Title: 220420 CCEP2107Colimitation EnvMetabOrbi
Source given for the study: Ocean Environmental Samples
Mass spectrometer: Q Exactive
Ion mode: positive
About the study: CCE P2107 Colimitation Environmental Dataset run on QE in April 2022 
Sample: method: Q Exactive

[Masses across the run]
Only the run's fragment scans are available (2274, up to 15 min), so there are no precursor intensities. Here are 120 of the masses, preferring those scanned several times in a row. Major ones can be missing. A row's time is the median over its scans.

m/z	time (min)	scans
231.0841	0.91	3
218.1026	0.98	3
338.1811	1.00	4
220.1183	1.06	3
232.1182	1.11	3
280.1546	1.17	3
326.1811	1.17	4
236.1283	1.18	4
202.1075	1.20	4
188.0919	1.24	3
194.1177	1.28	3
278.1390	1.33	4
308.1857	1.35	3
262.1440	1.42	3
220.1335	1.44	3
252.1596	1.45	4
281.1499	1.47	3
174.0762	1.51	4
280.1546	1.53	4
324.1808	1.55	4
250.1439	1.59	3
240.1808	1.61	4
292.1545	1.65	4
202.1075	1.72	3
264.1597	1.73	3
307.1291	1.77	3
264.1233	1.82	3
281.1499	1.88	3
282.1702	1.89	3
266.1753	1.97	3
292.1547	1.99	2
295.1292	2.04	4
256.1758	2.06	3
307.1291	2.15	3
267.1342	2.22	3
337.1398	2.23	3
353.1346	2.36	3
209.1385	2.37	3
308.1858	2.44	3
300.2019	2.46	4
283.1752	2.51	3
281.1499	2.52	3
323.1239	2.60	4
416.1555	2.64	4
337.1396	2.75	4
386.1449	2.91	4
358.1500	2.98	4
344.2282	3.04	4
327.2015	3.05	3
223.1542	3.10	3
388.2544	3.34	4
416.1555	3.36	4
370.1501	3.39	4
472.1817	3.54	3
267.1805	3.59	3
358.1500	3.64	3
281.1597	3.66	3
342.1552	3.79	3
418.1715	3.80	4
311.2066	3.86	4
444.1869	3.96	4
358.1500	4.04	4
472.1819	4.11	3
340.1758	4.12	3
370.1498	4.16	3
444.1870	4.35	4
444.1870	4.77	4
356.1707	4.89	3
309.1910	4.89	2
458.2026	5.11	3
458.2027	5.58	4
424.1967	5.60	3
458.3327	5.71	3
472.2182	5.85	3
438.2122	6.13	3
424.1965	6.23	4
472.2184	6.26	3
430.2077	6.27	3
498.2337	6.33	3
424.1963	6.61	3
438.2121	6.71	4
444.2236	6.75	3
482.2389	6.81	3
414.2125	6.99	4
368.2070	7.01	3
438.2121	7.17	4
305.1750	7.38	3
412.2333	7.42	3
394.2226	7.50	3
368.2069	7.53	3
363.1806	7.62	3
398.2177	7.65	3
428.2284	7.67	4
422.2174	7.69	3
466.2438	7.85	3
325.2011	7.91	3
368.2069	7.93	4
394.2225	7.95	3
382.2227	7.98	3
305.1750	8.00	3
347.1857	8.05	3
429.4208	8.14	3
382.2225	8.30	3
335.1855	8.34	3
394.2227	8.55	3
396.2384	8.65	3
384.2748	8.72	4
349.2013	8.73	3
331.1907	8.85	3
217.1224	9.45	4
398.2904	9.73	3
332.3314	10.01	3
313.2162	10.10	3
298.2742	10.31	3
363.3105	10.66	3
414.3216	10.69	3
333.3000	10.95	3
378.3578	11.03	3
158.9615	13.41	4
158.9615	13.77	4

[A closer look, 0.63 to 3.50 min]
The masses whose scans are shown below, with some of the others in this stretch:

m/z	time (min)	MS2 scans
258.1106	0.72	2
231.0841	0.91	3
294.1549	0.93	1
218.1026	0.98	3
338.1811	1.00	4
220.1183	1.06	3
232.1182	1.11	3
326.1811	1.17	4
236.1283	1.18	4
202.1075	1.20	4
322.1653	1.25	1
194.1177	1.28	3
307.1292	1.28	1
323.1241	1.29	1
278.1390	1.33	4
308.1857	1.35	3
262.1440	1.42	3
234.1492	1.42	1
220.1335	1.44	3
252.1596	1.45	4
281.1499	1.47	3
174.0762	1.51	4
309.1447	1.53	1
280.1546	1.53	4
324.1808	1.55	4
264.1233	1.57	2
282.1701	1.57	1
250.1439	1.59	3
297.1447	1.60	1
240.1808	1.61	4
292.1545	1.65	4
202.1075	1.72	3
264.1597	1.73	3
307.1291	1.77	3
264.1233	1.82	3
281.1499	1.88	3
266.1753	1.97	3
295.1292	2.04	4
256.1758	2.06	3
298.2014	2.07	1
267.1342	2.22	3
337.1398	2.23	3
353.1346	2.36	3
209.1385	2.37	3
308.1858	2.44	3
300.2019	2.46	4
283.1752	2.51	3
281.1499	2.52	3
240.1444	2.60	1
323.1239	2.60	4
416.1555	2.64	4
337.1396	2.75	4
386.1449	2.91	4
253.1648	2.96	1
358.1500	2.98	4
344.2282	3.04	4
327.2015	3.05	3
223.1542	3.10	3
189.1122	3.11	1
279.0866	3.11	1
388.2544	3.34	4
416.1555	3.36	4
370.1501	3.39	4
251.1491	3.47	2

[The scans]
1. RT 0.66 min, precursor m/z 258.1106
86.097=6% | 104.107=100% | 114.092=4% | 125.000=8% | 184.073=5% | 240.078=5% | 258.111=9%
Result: Composition C8H21NO6P+; not identified further.
Assigned peaks:
  86.097 C5H12N+
  104.107 C5H14NO+
  114.092 C6H12NO+
  125.000 C2H6O4P+
  184.073 C5H15NO4P+ (C3H6O2 lost)
  258.111 C8H21NO6P+ precursor

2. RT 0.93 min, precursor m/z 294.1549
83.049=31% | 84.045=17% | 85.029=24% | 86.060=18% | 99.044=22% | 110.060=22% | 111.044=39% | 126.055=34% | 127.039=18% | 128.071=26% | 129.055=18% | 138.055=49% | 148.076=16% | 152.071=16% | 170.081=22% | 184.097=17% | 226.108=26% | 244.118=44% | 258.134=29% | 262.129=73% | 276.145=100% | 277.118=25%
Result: Likely formula C12H23NO7 ([M+H]+, ion C12H24NO7+).
Assigned peaks:
  83.049 C5H7O+
  84.045 C4H6NO+
  85.029 C4H5O2+
  86.060 C4H8NO+
  99.044 C5H7O2+
  110.060 C6H8NO+
  111.044 C6H7O2+
  126.055 C6H8NO2+
  127.039 C6H7O3+
  128.071 C6H10NO2+
  129.055 C6H9O3+
  138.055 C7H8NO2+
  148.076 C9H10NO+
  152.071 C8H10NO2+
  184.097 C9H14NO3+
  226.108 C11H16NO4+
  244.118 C11H18NO5+
  258.134 C12H20NO5+ (2 H2O lost)
  262.129 C11H20NO6+ (CH4O lost)
  276.145 C12H22NO6+ (H2O lost)

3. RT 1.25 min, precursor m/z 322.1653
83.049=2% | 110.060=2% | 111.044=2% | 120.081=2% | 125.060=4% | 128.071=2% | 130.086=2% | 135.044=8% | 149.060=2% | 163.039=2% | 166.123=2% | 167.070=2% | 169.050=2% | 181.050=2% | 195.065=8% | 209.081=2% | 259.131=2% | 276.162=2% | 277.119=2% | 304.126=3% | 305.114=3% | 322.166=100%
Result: Best ion formula, uncertain: C17H24NO5+.
Assigned peaks:
  83.049 C5H7O+
  110.060 C6H8NO+
  111.044 C6H7O2+
  120.081 C8H10N+
  125.060 C7H9O2+
  128.071 C6H10NO2+
  130.086 C6H12NO2+
  135.044 C8H7O2+
  149.060 C9H9O2+
  163.039 C9H7O3+
  166.123 C10H16NO+
  167.070 C9H11O3+
  169.050 C8H9O4+
  181.050 C9H9O4+
  195.065 C10H11O4+
  209.081 C11H13O4+
  322.166 C17H24NO5+ precursor

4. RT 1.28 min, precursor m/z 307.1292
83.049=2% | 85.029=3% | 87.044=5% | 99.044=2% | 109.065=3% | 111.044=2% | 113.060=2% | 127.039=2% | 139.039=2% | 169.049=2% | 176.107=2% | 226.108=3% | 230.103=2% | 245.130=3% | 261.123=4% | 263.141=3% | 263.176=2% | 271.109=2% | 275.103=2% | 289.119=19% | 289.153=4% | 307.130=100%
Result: Composition C15H19N2O5+; not identified further. This scan alone may not settle the call.
Assigned peaks:
  83.049 C5H7O+
  85.029 C4H5O2+
  87.044 C4H7O2+
  99.044 C5H7O2+
  109.065 C7H9O+
  111.044 C6H7O2+
  113.060 C6H9O2+
  127.039 C6H7O3+
  139.039 C7H7O3+
  169.049 C8H9O4+
  176.107 C11H14NO+
  226.108 C11H16NO4+ (C4H3NO lost)
  230.103 C10H16NO5+ (C5H3N lost)
  245.130 C14H17N2O2+ (CH2O3 lost)
  261.123 C14H17N2O3+ (CH2O2 lost)
  271.109 C15H15N2O3+ (2 H2O lost)
  275.103 C14H15N2O4+ (CH4O lost)
  289.119 C15H17N2O4+ (H2O lost)
  307.130 C15H19N2O5+ precursor

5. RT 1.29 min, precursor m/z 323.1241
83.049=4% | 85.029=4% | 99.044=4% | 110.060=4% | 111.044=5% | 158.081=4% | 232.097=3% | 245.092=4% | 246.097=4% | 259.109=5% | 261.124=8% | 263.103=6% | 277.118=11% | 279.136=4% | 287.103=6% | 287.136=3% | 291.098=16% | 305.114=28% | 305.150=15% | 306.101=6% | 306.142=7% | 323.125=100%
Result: Likely formula C15H18N2O6 ([M+H]+, ion C15H19N2O6+).
Assigned peaks:
  83.049 C5H7O+
  85.029 C4H5O2+
  99.044 C5H7O2+
  110.060 C6H8NO+
  111.044 C6H7O2+
  158.081 C7H12NO3+
  232.097 C13H14NO3+ (C2H5NO3 lost)
  245.092 C13H13N2O3+ (C2H6O3 lost)
  246.097 C10H16NO6+ (C5H3N lost)
  259.109 C14H15N2O3+ (CH2O2 + H2O lost)
  261.124 C14H17N2O3+ (CH2O3 lost)
  263.103 C13H15N2O4+ (C2H4O2 lost)
  277.118 C14H17N2O4+ (CH2O2 lost)
  287.103 C15H15N2O4+ (2 H2O lost)
  291.098 C14H15N2O5+ (CH4O lost)
  305.114 C15H17N2O5+ (H2O lost)
  323.125 C15H19N2O6+ precursor

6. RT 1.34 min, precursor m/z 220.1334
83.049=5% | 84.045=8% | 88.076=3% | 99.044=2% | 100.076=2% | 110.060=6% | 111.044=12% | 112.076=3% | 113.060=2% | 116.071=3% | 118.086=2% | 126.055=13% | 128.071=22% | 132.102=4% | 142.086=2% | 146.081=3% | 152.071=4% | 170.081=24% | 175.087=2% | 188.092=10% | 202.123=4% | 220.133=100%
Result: Likely formula C13H17NO2 ([M+H]+, ion C13H18NO2+).
Assigned peaks:
  83.049 C5H7O+
  84.045 C4H6NO+
  88.076 C4H10NO+
  99.044 C5H7O2+
  100.076 C5H10NO+
  110.060 C6H8NO+
  111.044 C6H7O2+
  112.076 C6H10NO+
  113.060 C6H9O2+
  116.071 C5H10NO2+
  118.086 C5H12NO2+
  126.055 C6H8NO2+ (C7H10 lost)
  128.071 C6H10NO2+ (C7H8 lost)
  132.102 C6H14NO2+ (C7H4 lost)
  142.086 C7H12NO2+ (C6H6 lost)
  152.071 C8H10NO2+ (C5H8 lost)
  202.123 C13H16NO+ (H2O lost)
  220.133 C13H18NO2+ precursor

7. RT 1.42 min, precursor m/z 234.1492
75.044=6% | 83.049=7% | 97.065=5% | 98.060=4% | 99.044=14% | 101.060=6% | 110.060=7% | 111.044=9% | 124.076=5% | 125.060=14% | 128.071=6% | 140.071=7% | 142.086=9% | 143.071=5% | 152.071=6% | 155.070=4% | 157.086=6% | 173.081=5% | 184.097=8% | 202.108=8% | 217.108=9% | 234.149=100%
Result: Best ion formula, uncertain: C14H20NO2+. This scan alone may not settle the call.
Structure candidates for C14H19NO2 [M+H]+, most likely first:
  Norpethidine, CCOC(=O)C1(c2ccccc2)CCNCC1, p=0.17
  something else, p=0.83
Assigned peaks:
  75.044 C3H7O2+
  83.049 C5H7O+
  97.065 C6H9O+
  98.060 C5H8NO+
  99.044 C5H7O2+
  101.060 C5H9O2+
  110.060 C6H8NO+
  111.044 C6H7O2+
  124.076 C7H10NO+
  125.060 C7H9O2+
  128.071 C6H10NO2+
  140.071 C7H10NO2+ (C7H10 lost)
  142.086 C7H12NO2+ (C7H8 lost)
  152.071 C8H10NO2+ (C6H10 lost)
  234.149 C14H20NO2+ precursor

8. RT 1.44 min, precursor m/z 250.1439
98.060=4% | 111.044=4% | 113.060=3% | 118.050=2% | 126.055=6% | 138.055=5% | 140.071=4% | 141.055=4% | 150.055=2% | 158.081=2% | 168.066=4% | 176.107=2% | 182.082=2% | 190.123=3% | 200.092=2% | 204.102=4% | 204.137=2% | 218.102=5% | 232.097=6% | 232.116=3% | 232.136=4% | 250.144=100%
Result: Composition C14H20NO3+; not identified further.
Assigned peaks:
  98.060 C5H8NO+
  111.044 C6H7O2+
  113.060 C6H9O2+
  118.050 C4H8NO3+
  126.055 C6H8NO2+
  138.055 C7H8NO2+
  140.071 C7H10NO2+
  141.055 C7H9O3+
  150.055 C8H8NO2+
  158.081 C7H12NO3+ (C7H8 lost)
  168.066 C8H10NO3+ (C6H10 lost)
  176.107 C11H14NO+ (C3H6O2 lost)
  182.082 C9H12NO3+ (C5H8 lost)
  190.123 C12H16NO+ (C2H4O2 lost)
  204.102 C12H14NO2+ (C2H6O lost)
  250.144 C14H20NO3+ precursor

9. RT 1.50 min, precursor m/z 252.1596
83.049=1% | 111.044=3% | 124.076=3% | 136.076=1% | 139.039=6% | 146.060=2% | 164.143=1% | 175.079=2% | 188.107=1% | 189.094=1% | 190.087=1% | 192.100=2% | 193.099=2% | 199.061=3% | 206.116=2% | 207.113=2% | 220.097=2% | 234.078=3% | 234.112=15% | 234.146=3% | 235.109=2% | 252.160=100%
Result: Best ion formula, uncertain: C14H22NO3+. This scan alone may not settle the call.

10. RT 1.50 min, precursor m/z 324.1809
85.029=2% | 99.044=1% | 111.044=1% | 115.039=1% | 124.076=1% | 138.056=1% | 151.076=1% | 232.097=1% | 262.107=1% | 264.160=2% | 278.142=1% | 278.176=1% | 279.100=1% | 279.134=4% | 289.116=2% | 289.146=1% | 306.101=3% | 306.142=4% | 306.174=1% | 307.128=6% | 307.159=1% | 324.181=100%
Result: Best ion formula, uncertain: C17H26NO5+.

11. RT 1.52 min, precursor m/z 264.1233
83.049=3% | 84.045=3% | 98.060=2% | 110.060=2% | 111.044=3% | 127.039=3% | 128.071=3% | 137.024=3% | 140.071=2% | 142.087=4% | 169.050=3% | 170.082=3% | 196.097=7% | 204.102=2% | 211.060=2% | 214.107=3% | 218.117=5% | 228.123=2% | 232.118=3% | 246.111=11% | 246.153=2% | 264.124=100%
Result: Composition C14H18NO4+; not identified further.
Assigned peaks:
  83.049 C5H7O+
  84.045 C4H6NO+
  98.060 C5H8NO+
  110.060 C6H8NO+
  111.044 C6H7O2+
  127.039 C6H7O3+
  128.071 C6H10NO2+
  137.024 C7H5O3+
  140.071 C7H10NO2+
  142.087 C7H12NO2+
  169.050 C8H9O4+ (C6H9N lost)
  170.082 C8H12NO3+ (C6H6O lost)
  196.097 C10H14NO3+ (C4H4O lost)
  204.102 C12H14NO2+ (C2H4O2 lost)
  214.107 C10H16NO4+ (C4H2 lost)
  218.117 C13H16NO2+ (CH2O2 lost)
  264.124 C14H18NO4+ precursor

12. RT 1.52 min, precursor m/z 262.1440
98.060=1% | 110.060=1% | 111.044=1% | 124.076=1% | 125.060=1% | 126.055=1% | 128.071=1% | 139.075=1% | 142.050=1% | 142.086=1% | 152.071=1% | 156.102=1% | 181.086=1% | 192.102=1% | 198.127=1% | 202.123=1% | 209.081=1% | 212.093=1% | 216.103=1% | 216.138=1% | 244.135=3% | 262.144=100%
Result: Composition C15H20NO3+; not identified further.
Structure candidates for C15H19NO3 [M+H]+, most likely first:
  Ximoprofen, CC(C(=O)O)c1ccc(C2CCCC(=NO)C2)cc1, p=0.12
  something else, p=0.88
Assigned peaks:
  98.060 C5H8NO+
  110.060 C6H8NO+
  111.044 C6H7O2+
  124.076 C7H10NO+
  125.060 C7H9O2+
  126.055 C6H8NO2+
  128.071 C6H10NO2+
  139.075 C8H11O2+
  142.050 C6H8NO3+
  142.086 C7H12NO2+
  152.071 C8H10NO2+
  156.102 C8H14NO2+
  181.086 C10H13O3+ (C5H7N lost)
  192.102 C11H14NO2+ (C4H6O lost)
  198.127 C14H16N+ (CH2O2 + H2O lost)
  202.123 C13H16NO+ (C2H4O2 lost)
  216.103 C13H14NO2+ (C2H6O lost)
  216.138 C14H18NO+ (CH2O2 lost)
  262.144 C15H20NO3+ precursor

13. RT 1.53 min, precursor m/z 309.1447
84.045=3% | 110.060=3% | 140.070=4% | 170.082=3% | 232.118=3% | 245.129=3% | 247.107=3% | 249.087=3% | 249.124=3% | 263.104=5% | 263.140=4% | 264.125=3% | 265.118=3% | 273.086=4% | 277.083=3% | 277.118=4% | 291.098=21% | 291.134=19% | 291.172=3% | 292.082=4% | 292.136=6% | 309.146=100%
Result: Composition C15H21N2O5+; not identified further.
Assigned peaks:
  84.045 C4H6NO+
  110.060 C6H8NO+
  140.070 C7H10NO2+
  170.082 C8H12NO3+
  232.118 C10H18NO5+ (C5H3N lost)
  245.129 C14H17N2O2+ (CH2O2 + H2O lost)
  247.107 C13H15N2O3+ (C2H6O2 lost)
  249.087 C12H13N2O4+ (C3H8O lost)
  249.124 C13H17N2O3+ (C2H4O2 lost)
  263.140 C14H19N2O3+ (CH2O2 lost)
  265.118 C13H17N2O4+ (C2H4O lost)
  277.118 C14H17N2O4+ (CH4O lost)
  291.134 C15H19N2O4+ (H2O lost)
  309.146 C15H21N2O5+ precursor

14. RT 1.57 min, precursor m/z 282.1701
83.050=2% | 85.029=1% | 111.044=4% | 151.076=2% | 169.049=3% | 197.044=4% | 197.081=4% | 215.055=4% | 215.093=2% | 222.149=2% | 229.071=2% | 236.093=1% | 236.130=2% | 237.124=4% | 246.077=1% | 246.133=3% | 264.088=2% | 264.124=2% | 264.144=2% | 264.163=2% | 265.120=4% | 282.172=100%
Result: Best ion formula, uncertain: C15H24NO4+.

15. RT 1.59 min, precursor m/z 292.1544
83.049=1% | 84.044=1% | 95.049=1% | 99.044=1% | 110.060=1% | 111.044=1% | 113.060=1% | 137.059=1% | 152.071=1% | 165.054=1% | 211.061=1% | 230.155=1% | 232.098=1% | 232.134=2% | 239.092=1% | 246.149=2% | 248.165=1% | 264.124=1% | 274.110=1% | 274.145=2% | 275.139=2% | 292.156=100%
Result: Composition C16H22NO4+; not identified further.
Assigned peaks:
  83.049 C5H7O+
  84.044 C4H6NO+
  95.049 C6H7O+
  99.044 C5H7O2+
  110.060 C6H8NO+
  111.044 C6H7O2+
  113.060 C6H9O2+
  137.059 C8H9O2+
  152.071 C8H10NO2+
  230.155 C15H20NO+ (CH2O3 lost)
  232.098 C13H14NO3+ (C3H8O lost)
  232.134 C14H18NO2+ (C2H4O2 lost)
  246.149 C15H20NO2+ (CH2O2 lost)
  248.165 C15H22NO2+ (CO2 lost)
  264.124 C14H18NO4+ (C2H4 lost)
  292.156 C16H22NO4+ precursor

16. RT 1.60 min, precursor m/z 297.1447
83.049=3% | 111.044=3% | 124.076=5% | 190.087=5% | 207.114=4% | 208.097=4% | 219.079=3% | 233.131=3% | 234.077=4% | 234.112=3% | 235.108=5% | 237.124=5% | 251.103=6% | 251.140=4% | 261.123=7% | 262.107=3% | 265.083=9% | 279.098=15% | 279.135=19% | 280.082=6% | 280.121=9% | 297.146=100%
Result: Best ion formula, uncertain: C14H21N2O5+.
Assigned peaks:
  83.049 C5H7O+
  111.044 C6H7O2+
  124.076 C7H10NO+
  190.087 C11H12NO2+
  208.097 C11H14NO3+ (C3H7NO2 lost)
  234.077 C12H12NO4+
  235.108 C12H15N2O3+ (C2H6O2 lost)
  237.124 C12H17N2O3+ (C2H4O2 lost)
  251.103 C12H15N2O4+ (C2H6O lost)
  261.123 C14H17N2O3+ (2 H2O lost)
  279.135 C14H19N2O4+ (H2O lost)
  297.146 C14H21N2O5+ precursor

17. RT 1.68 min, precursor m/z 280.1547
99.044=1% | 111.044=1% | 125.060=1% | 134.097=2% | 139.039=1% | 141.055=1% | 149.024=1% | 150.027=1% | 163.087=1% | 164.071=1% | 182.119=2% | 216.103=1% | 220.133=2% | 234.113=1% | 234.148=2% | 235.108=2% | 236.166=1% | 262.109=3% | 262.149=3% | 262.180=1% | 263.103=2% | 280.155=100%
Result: Best ion formula, uncertain: C15H22NO4+.
Assigned peaks:
  99.044 C5H7O2+
  111.044 C6H7O2+
  125.060 C7H9O2+
  134.097 C9H12N+
  139.039 C7H7O3+
  141.055 C7H9O3+
  149.024 C8H5O3+
  164.071 C9H10NO2+
  182.119 C10H16NO2+ (C5H6O2 lost)
  220.133 C13H18NO2+ (C2H4O2 lost)
  234.113 C13H16NO3+ (C2H6O lost)
  234.148 C14H20NO2+ (CH2O2 lost)
  280.155 C15H22NO4+ precursor

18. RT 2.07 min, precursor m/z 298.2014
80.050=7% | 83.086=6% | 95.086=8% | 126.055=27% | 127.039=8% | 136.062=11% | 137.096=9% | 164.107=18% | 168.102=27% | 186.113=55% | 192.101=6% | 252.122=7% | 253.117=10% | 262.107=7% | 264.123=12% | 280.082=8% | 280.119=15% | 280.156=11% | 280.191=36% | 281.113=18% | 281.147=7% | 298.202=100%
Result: Composition C16H28NO4+; not identified further.
Assigned peaks:
  80.050 C5H6N+
  83.086 C6H11+
  95.086 C7H11+
  126.055 C6H8NO2+
  127.039 C6H7O3+
  137.096 C9H13O+
  164.107 C10H14NO+
  168.102 C9H14NO2+
  186.113 C9H16NO3+
  280.191 C16H26NO3+ (H2O lost)
  298.202 C16H28NO4+ precursor

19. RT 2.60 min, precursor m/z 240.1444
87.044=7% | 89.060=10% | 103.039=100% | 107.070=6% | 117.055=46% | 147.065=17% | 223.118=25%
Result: Composition C9H22NO6+; not identified further. Likely class: Carboxylic acids and derivatives.
Assigned peaks:
  87.044 C4H7O2+
  89.060 C4H9O2+
  103.039 C4H7O3+
  107.070 C4H11O3+
  117.055 C5H9O3+
  147.065 C6H11O4+
  223.118 C9H19O6+ (NH3 lost)

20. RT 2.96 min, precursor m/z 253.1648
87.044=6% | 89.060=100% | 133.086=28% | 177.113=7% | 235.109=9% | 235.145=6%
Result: Likely formula C11H24O6 ([M+H]+, ion C11H25O6+). Likely class: Organooxygen compounds.
Assigned peaks:
  87.044 C4H7O2+
  89.060 C4H9O2+
  133.086 C6H13O3+
  177.113 C8H17O4+ (C3H8O2 lost)

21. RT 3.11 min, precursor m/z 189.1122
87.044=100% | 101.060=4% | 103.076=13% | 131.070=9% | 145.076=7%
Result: Composition C9H17O4+; not identified further.
Structure candidates for C9H16O4 [M+H]+, most likely first:
  2-(1,3-dioxan-2-ylmethyl)-1,3-dioxane, C1COC(CC2OCCCO2)OC1, p=0.18
  something else, p=0.82
Assigned peaks:
  87.044 C4H7O2+
  101.060 C5H9O2+ (C4H8O2 lost)
  103.076 C5H11O2+ (C4H6O2 lost)
  131.070 C6H11O3+ (C3H6O lost)

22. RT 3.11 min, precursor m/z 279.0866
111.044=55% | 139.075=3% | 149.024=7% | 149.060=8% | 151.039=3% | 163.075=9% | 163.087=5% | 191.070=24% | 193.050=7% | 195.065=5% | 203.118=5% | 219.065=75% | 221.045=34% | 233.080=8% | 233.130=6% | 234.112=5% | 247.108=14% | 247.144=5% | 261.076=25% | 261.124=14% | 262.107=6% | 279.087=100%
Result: Composition C14H15O6+; not identified further.
Assigned peaks:
  111.044 C6H7O2+
  139.075 C8H11O2+
  149.024 C8H5O3+
  149.060 C9H9O2+
  151.039 C8H7O3+
  163.075 C10H11O2+
  191.070 C11H11O3+ (C3H4O3 lost)
  193.050 C10H9O4+ (C4H6O2 lost)
  195.065 C10H11O4+ (C4H4O2 lost)
  219.065 C12H11O4+ (C2H4O2 lost)
  221.045 C11H9O5+ (C3H6O lost)
  261.076 C14H13O5+ (H2O lost)
  279.087 C14H15O6+ precursor

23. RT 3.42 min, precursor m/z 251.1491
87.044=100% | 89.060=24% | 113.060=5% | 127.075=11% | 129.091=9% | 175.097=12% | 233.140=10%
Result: Likely formula C11H22O6 ([M+H]+, ion C11H23O6+).
Assigned peaks:
  87.044 C4H7O2+
  89.060 C4H9O2+
  113.060 C6H9O2+
  127.075 C7H11O2+
  129.091 C7H13O2+
  175.097 C8H15O4+ (C3H8O2 lost)

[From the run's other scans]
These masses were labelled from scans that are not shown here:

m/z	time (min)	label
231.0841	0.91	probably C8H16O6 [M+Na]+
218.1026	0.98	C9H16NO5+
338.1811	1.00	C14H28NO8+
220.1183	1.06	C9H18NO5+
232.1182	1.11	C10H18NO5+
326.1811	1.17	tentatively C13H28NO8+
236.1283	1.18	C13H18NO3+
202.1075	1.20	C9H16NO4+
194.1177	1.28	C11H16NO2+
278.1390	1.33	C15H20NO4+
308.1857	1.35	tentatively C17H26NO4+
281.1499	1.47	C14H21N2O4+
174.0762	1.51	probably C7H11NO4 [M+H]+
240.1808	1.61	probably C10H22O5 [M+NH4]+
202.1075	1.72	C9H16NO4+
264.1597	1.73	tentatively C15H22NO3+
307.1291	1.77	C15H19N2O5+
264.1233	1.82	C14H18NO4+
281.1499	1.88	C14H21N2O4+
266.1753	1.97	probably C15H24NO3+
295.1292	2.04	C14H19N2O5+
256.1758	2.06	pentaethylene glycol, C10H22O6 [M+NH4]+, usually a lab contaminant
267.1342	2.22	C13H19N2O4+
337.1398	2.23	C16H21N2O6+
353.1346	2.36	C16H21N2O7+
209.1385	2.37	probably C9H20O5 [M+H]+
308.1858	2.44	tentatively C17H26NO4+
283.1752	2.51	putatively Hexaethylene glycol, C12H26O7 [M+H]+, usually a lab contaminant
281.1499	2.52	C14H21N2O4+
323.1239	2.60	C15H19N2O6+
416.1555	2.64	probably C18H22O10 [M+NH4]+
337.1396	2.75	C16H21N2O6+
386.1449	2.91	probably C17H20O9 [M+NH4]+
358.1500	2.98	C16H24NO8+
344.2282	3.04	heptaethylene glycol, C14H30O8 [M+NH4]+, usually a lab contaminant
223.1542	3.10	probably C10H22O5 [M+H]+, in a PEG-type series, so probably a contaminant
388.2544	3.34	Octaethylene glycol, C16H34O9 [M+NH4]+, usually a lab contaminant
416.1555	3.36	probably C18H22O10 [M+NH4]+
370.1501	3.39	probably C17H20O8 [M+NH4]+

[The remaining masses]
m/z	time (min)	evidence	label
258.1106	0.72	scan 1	C8H21NO6P+
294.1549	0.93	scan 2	probably C12H23NO7 [M+H]+
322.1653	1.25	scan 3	tentatively C17H24NO5+
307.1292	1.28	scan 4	probably C15H19N2O5+
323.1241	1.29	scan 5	probably C15H18N2O6 [M+H]+
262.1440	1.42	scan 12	C15H20NO3+
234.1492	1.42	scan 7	tentatively C14H20NO2+
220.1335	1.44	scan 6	probably C13H17NO2 [M+H]+
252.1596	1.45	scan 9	tentatively C14H22NO3+
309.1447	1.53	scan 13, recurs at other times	C15H21N2O5+ (perhaps background, or a peak's tail)
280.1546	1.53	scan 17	tentatively C15H22NO4+
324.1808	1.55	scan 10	tentatively C17H26NO5+
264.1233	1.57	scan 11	C14H18NO4+
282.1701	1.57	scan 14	tentatively C15H24NO4+
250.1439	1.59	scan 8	C14H20NO3+
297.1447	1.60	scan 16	tentatively C14H21N2O5+
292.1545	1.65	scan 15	C16H22NO4+
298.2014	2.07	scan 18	C16H28NO4+
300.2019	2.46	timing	probably [M+NH4]+ of the molecule that gives 283.1752 (putatively Hexaethylene glycol), usually a lab contaminant
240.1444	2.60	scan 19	C9H22NO6+
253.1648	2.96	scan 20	probably C11H24O6 [M+H]+
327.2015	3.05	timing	probably [M+H]+ of the molecule that gives 344.2282 (heptaethylene glycol), usually a lab contaminant
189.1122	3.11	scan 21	C9H17O4+
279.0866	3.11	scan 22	C14H15O6+
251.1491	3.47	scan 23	probably C11H22O6 [M+H]+

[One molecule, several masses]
- At 2.51 min, 2 masses probably come from one molecule, putatively Hexaethylene glycol (C12H26O7), usually a lab contaminant: 283.1752 [M+H]+ and 300.2019 [M+NH4]+.
- At 3.04 min, 2 masses probably come from one molecule, heptaethylene glycol (C14H30O8), usually a lab contaminant: 344.2282 [M+NH4]+ and 327.2015 [M+H]+.